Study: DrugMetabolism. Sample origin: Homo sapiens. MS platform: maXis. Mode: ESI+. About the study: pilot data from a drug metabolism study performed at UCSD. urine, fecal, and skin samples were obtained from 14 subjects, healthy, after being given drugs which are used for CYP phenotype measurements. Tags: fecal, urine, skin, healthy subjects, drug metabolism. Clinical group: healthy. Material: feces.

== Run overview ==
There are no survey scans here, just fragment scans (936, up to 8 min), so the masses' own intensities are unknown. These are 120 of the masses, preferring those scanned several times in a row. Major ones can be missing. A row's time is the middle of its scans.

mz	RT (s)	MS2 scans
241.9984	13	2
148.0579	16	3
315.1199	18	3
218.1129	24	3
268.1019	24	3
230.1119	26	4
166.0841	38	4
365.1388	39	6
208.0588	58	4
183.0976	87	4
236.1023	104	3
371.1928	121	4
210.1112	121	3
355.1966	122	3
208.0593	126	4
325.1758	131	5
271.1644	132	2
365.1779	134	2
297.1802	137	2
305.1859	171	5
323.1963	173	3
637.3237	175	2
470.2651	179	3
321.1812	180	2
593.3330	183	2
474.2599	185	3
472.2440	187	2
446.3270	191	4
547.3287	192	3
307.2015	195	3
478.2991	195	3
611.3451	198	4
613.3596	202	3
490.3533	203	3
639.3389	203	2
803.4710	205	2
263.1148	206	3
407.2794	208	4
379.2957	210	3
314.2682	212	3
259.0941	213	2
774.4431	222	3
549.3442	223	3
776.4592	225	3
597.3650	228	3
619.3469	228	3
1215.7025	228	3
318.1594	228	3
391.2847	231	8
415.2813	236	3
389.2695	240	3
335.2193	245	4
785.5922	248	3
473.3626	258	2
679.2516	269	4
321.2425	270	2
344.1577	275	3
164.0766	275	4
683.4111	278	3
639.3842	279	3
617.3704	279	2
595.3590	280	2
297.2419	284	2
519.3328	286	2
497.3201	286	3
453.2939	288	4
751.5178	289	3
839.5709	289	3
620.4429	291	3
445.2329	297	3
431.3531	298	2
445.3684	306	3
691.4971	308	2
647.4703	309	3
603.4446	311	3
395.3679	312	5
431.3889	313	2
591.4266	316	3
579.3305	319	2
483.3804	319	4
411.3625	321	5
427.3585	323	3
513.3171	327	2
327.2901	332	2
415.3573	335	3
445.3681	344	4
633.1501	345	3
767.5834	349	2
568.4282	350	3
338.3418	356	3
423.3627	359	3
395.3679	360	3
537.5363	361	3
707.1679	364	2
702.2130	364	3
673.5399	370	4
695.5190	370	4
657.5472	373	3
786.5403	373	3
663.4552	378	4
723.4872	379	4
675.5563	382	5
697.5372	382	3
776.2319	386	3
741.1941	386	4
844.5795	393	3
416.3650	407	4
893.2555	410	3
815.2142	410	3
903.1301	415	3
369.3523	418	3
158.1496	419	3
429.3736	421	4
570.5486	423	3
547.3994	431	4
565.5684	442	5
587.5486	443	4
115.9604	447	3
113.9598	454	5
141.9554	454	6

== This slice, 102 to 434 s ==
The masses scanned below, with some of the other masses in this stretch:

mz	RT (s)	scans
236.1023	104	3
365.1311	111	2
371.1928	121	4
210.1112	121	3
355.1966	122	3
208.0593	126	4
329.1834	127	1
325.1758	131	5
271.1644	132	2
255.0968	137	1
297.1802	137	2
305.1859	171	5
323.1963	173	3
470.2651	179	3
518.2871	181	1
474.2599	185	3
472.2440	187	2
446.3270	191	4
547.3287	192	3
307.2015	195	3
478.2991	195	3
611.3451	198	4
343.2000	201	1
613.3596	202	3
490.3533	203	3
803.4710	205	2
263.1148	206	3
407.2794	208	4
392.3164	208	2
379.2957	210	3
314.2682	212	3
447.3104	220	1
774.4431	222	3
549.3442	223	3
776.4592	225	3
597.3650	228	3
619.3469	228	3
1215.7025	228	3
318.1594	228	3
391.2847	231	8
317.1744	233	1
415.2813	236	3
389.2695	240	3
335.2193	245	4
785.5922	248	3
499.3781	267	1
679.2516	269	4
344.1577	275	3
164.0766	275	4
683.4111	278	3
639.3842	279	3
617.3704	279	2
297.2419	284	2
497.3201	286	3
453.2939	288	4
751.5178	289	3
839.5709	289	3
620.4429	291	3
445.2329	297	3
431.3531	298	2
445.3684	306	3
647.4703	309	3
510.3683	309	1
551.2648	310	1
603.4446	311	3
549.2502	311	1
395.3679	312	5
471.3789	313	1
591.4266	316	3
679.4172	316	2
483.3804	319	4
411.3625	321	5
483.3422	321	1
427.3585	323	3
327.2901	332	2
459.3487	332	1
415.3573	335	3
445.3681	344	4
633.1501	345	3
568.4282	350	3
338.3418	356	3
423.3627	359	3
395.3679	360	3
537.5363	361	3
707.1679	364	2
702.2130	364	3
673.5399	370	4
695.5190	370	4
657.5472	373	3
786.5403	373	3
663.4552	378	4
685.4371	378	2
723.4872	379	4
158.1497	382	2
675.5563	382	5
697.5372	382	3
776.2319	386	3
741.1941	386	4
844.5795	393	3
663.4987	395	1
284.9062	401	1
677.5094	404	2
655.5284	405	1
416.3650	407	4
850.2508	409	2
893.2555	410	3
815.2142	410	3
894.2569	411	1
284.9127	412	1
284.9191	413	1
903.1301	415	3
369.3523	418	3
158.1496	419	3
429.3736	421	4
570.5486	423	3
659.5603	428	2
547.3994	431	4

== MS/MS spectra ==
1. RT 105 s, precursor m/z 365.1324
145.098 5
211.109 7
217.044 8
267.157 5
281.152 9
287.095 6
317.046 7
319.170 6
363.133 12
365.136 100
Ion formula probably C20H22NaO5+. Another ion of the same compound would help confirm this.

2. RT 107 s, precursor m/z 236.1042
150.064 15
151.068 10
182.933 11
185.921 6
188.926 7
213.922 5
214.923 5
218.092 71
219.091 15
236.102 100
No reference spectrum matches. Formula candidates: C11H14N3O3+ 0.51. The first would be C11H13N3O3 as [M+H]+. If C11H14N3O3+: assigned ions: 218.092 C11H12N3O2+, 150.064 C7H8N3O+. Losses from the precursor: H2O to 218.092.

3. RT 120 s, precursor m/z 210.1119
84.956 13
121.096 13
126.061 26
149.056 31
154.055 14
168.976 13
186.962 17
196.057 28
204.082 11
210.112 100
Composition C11H16NO3+; not identified further. This scan alone may not settle the call. Some main peaks are unassigned, so the spectrum may be mixed.

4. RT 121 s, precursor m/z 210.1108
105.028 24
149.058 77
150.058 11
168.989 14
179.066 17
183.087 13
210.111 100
Ion formula probably C11H16NO3+. This scan alone may not settle the call.
Peaks: 149.058 = C9H9O2+ (C2H7NO lost); 210.111 = C11H16NO3+ precursor

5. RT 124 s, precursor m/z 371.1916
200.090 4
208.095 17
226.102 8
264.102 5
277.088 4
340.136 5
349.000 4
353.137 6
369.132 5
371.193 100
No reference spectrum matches. Formula: undetermined.

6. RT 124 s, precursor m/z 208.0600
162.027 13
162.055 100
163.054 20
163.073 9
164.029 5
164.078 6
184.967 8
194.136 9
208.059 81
Likely formula C10H9NO4 ([M+H]+, ion C10H10NO4+). This scan alone may not settle the call.
Peaks: 162.055 = C9H8NO2+ (CH2O2 lost); 208.059 = C10H10NO4+ precursor

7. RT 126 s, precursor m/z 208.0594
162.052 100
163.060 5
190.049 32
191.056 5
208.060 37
Composition C10H10NO4+; not identified further. This scan alone may not settle the call.

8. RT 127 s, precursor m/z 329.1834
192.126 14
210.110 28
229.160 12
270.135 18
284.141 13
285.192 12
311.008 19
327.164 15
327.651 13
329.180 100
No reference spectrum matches. Formula: undetermined. Losses from the precursor: CO2 to 285.192.

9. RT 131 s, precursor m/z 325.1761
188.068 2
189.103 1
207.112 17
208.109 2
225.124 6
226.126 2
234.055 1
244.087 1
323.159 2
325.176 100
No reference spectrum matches. Formula candidates: C16H25N2O5+ 0.55. The first would be C16H24N2O5 as [M+H]+. If C16H25N2O5+: fragment formulas: 225.124 C11H17N2O3+, 208.109 C15H14N+, 207.112 C11H15N2O2+, 189.103 C11H13N2O+.

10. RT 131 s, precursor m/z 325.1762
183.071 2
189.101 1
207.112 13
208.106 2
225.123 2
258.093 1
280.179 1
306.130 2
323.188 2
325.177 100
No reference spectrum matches. Formula candidates: C16H25N2O5+ 0.08.

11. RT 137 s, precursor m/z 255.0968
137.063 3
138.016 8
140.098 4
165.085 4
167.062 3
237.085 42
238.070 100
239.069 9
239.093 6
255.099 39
Composition C11H15N2O5+; not identified further. This scan alone may not settle the call.
Peaks: 237.085 = C11H13N2O4+ (H2O lost); 238.070 = C11H12NO5+ (NH3 lost); 255.099 = C11H15N2O5+ precursor

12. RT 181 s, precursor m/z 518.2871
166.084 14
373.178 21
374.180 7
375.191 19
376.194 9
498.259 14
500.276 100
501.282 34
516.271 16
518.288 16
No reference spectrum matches. Formula candidates: C27H40N3O7+ 0.15. Losses from the precursor: H2O to 500.276.

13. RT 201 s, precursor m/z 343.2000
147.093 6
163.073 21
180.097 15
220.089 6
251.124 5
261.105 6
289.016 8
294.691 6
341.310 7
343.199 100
Ion formula probably C18H28N2NaO3+. Another ion of the same compound would help confirm this.

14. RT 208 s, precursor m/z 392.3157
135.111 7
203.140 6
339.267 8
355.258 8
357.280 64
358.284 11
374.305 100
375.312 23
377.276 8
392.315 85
Likely formula C24H41NO3 ([M+H]+, ion C24H42NO3+).
Peaks: 203.140 = C14H19O+ (C10H23NO2 lost); 339.267 = C24H35O+ (2 H2O + NH3 lost); 357.280 = C24H37O2+ (H2O + NH3 lost); 374.305 = C24H40NO2+ (H2O lost); 392.315 = C24H42NO3+ precursor

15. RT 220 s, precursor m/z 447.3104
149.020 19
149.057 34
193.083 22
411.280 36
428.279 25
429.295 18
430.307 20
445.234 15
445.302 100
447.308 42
Ion formula probably C27H43O5+. This scan alone may not settle the call. Some main peaks are unassigned, so the spectrum may be mixed.

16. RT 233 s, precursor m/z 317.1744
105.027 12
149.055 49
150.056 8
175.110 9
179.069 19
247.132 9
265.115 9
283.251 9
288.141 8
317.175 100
Ion formula probably C19H25O4+. This scan alone may not settle the call.

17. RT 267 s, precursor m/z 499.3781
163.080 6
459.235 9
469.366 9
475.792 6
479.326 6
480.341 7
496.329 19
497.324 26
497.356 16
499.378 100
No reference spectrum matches. Formula: undetermined. Losses from the precursor: CH2O to 469.366.

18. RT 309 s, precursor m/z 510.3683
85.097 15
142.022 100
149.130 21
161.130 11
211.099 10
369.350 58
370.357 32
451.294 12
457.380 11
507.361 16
Composition C29H53NO4P+; not identified further. This scan alone may not settle the call.

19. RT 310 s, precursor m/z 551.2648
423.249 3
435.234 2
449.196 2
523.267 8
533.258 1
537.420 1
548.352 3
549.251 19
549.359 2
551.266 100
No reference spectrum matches. Formula candidates: C33H35N4O4+ 0.13. Losses from the precursor: CO to 523.267.

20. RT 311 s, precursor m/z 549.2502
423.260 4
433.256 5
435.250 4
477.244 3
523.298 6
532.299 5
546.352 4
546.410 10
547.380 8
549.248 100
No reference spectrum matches. Formula: undetermined.

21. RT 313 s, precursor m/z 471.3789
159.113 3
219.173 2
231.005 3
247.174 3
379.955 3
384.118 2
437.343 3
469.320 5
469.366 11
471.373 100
Ion formula probably C26H51N2O5+. Another ion of the same compound would help confirm this.

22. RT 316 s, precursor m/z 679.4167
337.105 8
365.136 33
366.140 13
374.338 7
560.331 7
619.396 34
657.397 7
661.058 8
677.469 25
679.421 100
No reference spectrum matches. Formula: undetermined. Losses from the precursor: C2H4O2 to 619.396.

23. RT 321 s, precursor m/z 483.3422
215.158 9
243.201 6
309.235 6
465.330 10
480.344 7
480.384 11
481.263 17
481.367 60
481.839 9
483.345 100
Ion formula probably C29H48NaO4+. Another ion of the same compound would help confirm this.

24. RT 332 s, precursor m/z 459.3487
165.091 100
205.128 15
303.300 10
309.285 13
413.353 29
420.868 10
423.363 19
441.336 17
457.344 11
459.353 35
Composition C29H47O4+; not identified further. This scan alone may not settle the call.
Peaks: 165.091 = C10H13O2+; 303.300 = C22H39+ (C7H8O4 lost); 441.336 = C29H45O3+ (H2O lost)

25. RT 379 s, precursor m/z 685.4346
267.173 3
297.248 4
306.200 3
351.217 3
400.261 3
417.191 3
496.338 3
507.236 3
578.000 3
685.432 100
Composition C42H63NaO4P+; not identified further. Another ion of the same compound would help confirm this.

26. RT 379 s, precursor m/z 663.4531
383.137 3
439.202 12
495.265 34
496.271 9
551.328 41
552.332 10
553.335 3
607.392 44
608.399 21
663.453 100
[M+H]+, C42H63O4P, CC(C)(C)c1ccc(OP(=O)(Oc2ccc(C(C)(C)C)cc2C(C)(C)C)Oc2ccc(C(C)(C)C)cc2C(C)(C)C)c(C(C)(C)C)c1, Tris(2,4-di-tert-butylphenyl)phosphate [level 2]. (Organic phosphoric acids and derivatives).
Peaks: 383.137 = C22H24O4P+; 439.202 = C26H32O4P+; 495.265 = C30H40O4P+ (C12H24 lost); 551.328 = C34H48O4P+ (C8H16 lost); 607.392 = C38H56O4P+ (C4H8 lost); 663.453 = C42H64O4P+ precursor

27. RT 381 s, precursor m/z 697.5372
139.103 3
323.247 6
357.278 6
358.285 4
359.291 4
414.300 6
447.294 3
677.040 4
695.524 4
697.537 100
Ion formula probably C42H74NaO6+. Another ion of the same compound would help confirm this.

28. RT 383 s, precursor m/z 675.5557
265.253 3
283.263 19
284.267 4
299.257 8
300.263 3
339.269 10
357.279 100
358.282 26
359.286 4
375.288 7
Likely formula C42H74O6 ([M+H]+, ion C42H75O6+). Likely class: Steroids and steroid derivatives.
Possible structures for C42H74O6 [M+H]+ (probability): CCCCCCC(O)CCCCCCCCCCC(=O)OC1CCC2(C)C(CCC3C2CC(O)C2(C)C(C(C)CCC(=O)O)CCC32)C1 (in silico) (0.08); CCCCCCC(O)CCCCCCCCCCC(=O)OC1CCC2(C)C(C1)CC(O)C1C2CCC2(C)C(C(C)CCC(=O)O)CCC12 (in silico) (0.06); other (0.86)
Peaks: 283.263 = C18H35O2+; 299.257 = C18H35O3+; 339.269 = C24H35O+; 357.279 = C24H37O2+; 375.288 = C24H39O3+

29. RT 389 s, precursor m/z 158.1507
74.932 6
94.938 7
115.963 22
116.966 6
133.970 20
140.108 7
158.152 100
Reads as inorganic or metal-containing ion. This scan alone may not settle the call.

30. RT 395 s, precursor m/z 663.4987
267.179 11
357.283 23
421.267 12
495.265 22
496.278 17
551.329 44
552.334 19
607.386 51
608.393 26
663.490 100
Ion formula probably C36H68N2NaO7+. Another ion of the same compound would help confirm this. Some main peaks are unassigned, so the spectrum may be mixed.

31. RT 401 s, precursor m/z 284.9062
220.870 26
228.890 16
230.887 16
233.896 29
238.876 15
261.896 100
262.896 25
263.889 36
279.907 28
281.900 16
Reads as inorganic or metal-containing ion.

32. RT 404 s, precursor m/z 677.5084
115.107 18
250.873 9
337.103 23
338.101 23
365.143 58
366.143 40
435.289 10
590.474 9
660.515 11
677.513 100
Ion formula probably C37H70N2NaO7+. This scan alone may not settle the call.

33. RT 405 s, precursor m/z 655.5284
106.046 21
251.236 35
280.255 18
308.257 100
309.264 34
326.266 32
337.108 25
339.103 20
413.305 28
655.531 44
Ion formula probably C37H71N2O7+.
Possible structures for C37H70N2O7 [M+H]+ (probability): CC(C)CCCCCCCCCCCC(=O)OC(CCCCCCCCCCCC(C)C)CC(=O)NCC(=O)NC(CO)C(=O)O (0.39); NAGlySer 15:0/17:0, CCCCCCCCCCCCCCC(=O)OC(CCCCCCCC)CCCCCCCC(=O)NCC(=O)NC(CO)C(=O)O (0.05); other (0.56)
Peaks: 251.236 = C17H31O+; 308.257 = C19H34NO2+; 326.266 = C19H36NO3+

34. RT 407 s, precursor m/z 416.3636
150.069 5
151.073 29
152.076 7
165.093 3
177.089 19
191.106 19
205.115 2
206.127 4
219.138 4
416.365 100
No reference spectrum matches. Formula candidates: C26H46N3O+ 0.14.

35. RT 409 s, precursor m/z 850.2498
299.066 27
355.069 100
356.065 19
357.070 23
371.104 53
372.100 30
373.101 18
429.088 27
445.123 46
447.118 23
Reads as siloxane background ion. This scan alone may not settle the call.

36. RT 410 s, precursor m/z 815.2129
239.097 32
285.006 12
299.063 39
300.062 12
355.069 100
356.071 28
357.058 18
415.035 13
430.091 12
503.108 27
Reads as siloxane background ion. This scan alone may not settle the call.

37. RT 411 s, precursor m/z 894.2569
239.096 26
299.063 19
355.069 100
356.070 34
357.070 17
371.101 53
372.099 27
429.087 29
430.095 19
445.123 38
Reads as siloxane background ion.

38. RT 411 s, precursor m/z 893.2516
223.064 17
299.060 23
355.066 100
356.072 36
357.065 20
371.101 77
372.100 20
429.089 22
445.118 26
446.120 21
Reads as siloxane background ion. This scan alone may not settle the call.

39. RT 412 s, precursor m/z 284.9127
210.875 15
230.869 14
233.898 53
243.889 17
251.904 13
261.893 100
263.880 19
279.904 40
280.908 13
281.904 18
Reads as inorganic or metal-containing ion. This scan alone may not settle the call.

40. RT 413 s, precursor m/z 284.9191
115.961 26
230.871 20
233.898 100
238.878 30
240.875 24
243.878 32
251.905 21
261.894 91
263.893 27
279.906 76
Reads as inorganic or metal-containing ion. This scan alone may not settle the call.

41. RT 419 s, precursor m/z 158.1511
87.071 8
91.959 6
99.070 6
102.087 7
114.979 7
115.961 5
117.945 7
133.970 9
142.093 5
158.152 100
Reads as inorganic or metal-containing ion. This scan alone may not settle the call.

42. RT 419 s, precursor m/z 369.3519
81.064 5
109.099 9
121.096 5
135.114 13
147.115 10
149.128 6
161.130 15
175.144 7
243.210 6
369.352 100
Ion formula probably C27H45+.

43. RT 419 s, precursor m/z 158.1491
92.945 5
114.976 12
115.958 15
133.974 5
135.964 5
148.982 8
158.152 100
Reads as inorganic or metal-containing ion. This scan alone may not settle the call.

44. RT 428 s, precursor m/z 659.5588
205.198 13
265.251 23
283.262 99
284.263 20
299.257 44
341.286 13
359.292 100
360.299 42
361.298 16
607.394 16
Ion formula probably C42H75O5+.
Peaks: 265.251 = C18H33O+; 283.262 = C18H35O2+; 299.257 = C18H35O3+; 359.292 = C24H39O2+

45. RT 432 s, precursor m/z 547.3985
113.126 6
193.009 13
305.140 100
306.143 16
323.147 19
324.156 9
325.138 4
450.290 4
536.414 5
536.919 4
Likely formula C33H54O6 ([M+H]+, ion C33H55O6+). This scan alone may not settle the call.
Possible structures for C33H54O6 [M+H]+ (probability): Tris(2-ethylhexyl)trimellitate, CCCCC(CC)COC(=O)c1ccc(C(=O)OCC(CC)CCCC)c(C(=O)OCC(CC)CCCC)c1 (0.19); trioctyl benzene-1,2,4-tricarboxylate, CCCCCCCCOC(=O)c1ccc(C(=O)OCCCCCCCC)c(C(=O)OCCCCCCCC)c1 (0.16); CCCCCC(C)COC(=O)c1ccc(C(=O)OCCC(C)CCCC)c(C(=O)OCCCCC(C)CC)c1 (0.05); tris(2-methylheptyl) benzene-1,2,4-tricarboxylate, CCCCCC(C)COC(=O)c1ccc(C(=O)OCC(C)CCCCC)c(C(=O)OCC(C)CCCCC)c1 (0.04); other (0.56)
Peaks: 305.140 = C17H21O5+; 323.147 = C17H23O6+

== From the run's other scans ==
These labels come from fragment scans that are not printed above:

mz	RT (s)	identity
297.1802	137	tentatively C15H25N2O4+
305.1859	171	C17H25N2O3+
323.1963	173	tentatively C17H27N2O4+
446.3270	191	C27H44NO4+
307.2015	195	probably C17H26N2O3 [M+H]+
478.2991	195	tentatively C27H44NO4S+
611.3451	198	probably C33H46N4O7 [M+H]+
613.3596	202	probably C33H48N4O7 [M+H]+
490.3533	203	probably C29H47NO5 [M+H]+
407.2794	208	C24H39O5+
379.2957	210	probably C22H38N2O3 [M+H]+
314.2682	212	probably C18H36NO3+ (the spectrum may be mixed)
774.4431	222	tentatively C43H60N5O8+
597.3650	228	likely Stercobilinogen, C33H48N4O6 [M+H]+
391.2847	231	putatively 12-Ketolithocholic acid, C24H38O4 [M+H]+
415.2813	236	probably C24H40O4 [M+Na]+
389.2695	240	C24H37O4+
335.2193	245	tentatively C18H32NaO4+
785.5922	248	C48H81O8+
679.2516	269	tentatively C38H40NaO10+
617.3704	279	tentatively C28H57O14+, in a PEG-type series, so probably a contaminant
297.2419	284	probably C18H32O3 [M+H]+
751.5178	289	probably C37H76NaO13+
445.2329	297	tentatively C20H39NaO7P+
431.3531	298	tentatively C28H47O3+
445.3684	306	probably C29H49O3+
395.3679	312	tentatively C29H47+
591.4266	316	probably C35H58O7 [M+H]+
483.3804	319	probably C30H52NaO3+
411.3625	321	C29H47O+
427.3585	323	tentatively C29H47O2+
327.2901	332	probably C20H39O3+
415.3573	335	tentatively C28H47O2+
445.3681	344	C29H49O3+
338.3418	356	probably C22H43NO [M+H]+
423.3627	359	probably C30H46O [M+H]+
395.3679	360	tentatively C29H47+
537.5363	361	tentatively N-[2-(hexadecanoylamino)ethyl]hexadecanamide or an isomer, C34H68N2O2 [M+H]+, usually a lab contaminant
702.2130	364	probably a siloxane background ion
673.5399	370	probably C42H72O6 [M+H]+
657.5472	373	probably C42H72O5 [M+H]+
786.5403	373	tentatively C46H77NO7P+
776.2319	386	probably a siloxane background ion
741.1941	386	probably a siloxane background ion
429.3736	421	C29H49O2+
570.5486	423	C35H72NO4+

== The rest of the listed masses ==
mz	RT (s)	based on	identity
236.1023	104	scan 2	unknown
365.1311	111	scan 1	tentatively C20H22NaO5+
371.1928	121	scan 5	unknown
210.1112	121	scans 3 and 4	probably C11H16NO3+ (the spectrum may be mixed)
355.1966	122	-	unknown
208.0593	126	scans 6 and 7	probably C10H9NO4 [M+H]+
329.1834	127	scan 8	unknown
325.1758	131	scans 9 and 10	unknown
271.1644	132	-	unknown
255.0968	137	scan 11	probably C11H15N2O5+
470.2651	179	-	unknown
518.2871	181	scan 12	unknown
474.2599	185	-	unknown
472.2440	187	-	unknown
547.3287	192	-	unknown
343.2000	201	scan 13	tentatively C18H28N2NaO3+
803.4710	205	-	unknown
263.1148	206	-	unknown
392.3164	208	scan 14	probably C24H41NO3 [M+H]+
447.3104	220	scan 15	tentatively C27H43O5+ (the spectrum may be mixed)
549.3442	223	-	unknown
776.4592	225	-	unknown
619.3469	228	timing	probably [M+Na]+ of the molecule that gives 597.3650 (likely Stercobilinogen)
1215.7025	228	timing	probably [2M+Na]+ of the molecule that gives 597.3650 (likely Stercobilinogen)
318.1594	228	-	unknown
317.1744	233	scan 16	tentatively C19H25O4+
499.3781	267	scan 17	unknown
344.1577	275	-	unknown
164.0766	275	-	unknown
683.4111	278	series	likely a PEG-type polymer or detergent, in a series with steps of C2H4O
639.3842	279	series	likely a PEG-type polymer or detergent, in a series with steps of C2H4O
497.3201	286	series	likely a PEG-type polymer or detergent, in a series with steps of C2H4O
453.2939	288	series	likely a PEG-type polymer or detergent, in a series with steps of C2H4O
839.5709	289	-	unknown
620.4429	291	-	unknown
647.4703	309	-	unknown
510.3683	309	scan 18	probably C29H53NO4P+
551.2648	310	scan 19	unknown
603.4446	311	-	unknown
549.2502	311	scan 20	unknown
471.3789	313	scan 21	tentatively C26H51N2O5+
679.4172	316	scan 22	unknown
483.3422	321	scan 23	tentatively C29H48NaO4+
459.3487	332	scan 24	probably C29H47O4+
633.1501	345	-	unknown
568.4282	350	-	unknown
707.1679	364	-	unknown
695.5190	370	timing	probably [M+Na]+ of the molecule that gives 673.5399 (C42H72O6)
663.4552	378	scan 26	putatively Tris(2,4-di-tert-butylphenyl)phosphate, C42H63O4P [M+H]+, usually a lab contaminant
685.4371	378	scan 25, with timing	probably [M+Na]+ of the molecule that gives 663.4552 (putatively Tris(2,4-di-tert-butylphenyl)phosphate), usually a lab contaminant
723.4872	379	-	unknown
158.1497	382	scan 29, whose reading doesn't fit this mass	unknown
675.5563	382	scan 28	probably C42H74O6 [M+H]+
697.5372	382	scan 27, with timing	probably [M+Na]+ of the molecule that gives 675.5563 (C42H74O6)
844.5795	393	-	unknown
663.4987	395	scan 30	tentatively C36H68N2NaO7+ (the spectrum may be mixed)
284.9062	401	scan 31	probably an inorganic or metal-containing ion
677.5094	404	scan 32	tentatively C37H70N2NaO7+
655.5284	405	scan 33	tentatively C37H71N2O7+
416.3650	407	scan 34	unknown
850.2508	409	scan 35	probably a siloxane background ion
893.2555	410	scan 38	probably a siloxane background ion
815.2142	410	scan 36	probably a siloxane background ion
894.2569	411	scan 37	probably a siloxane background ion
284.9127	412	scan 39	probably an inorganic or metal-containing ion
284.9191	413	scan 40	probably an inorganic or metal-containing ion
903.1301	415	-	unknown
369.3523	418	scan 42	tentatively C27H45+
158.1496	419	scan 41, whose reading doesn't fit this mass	unknown
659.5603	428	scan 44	tentatively C42H75O5+
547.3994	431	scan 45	probably C33H54O6 [M+H]+

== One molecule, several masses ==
- At 228 s, 3 masses probably come from one molecule, likely Stercobilinogen (C33H48N4O6): 597.3650 [M+H]+, 619.3469 [M+Na]+ and 1215.7025 [2M+Na]+.
- At 370 s, 2 masses probably come from one molecule, C42H72O6: 673.5399 [M+H]+ and 695.5190 [M+Na]+.
- At 378 s, 2 masses probably come from one molecule, putatively Tris(2,4-di-tert-butylphenyl)phosphate (C42H63O4P), usually a lab contaminant: 663.4552 [M+H]+ and 685.4371 [M+Na]+.
- At 382 s, 2 masses probably come from one molecule, C42H74O6: 675.5563 [M+H]+ and 697.5372 [M+Na]+.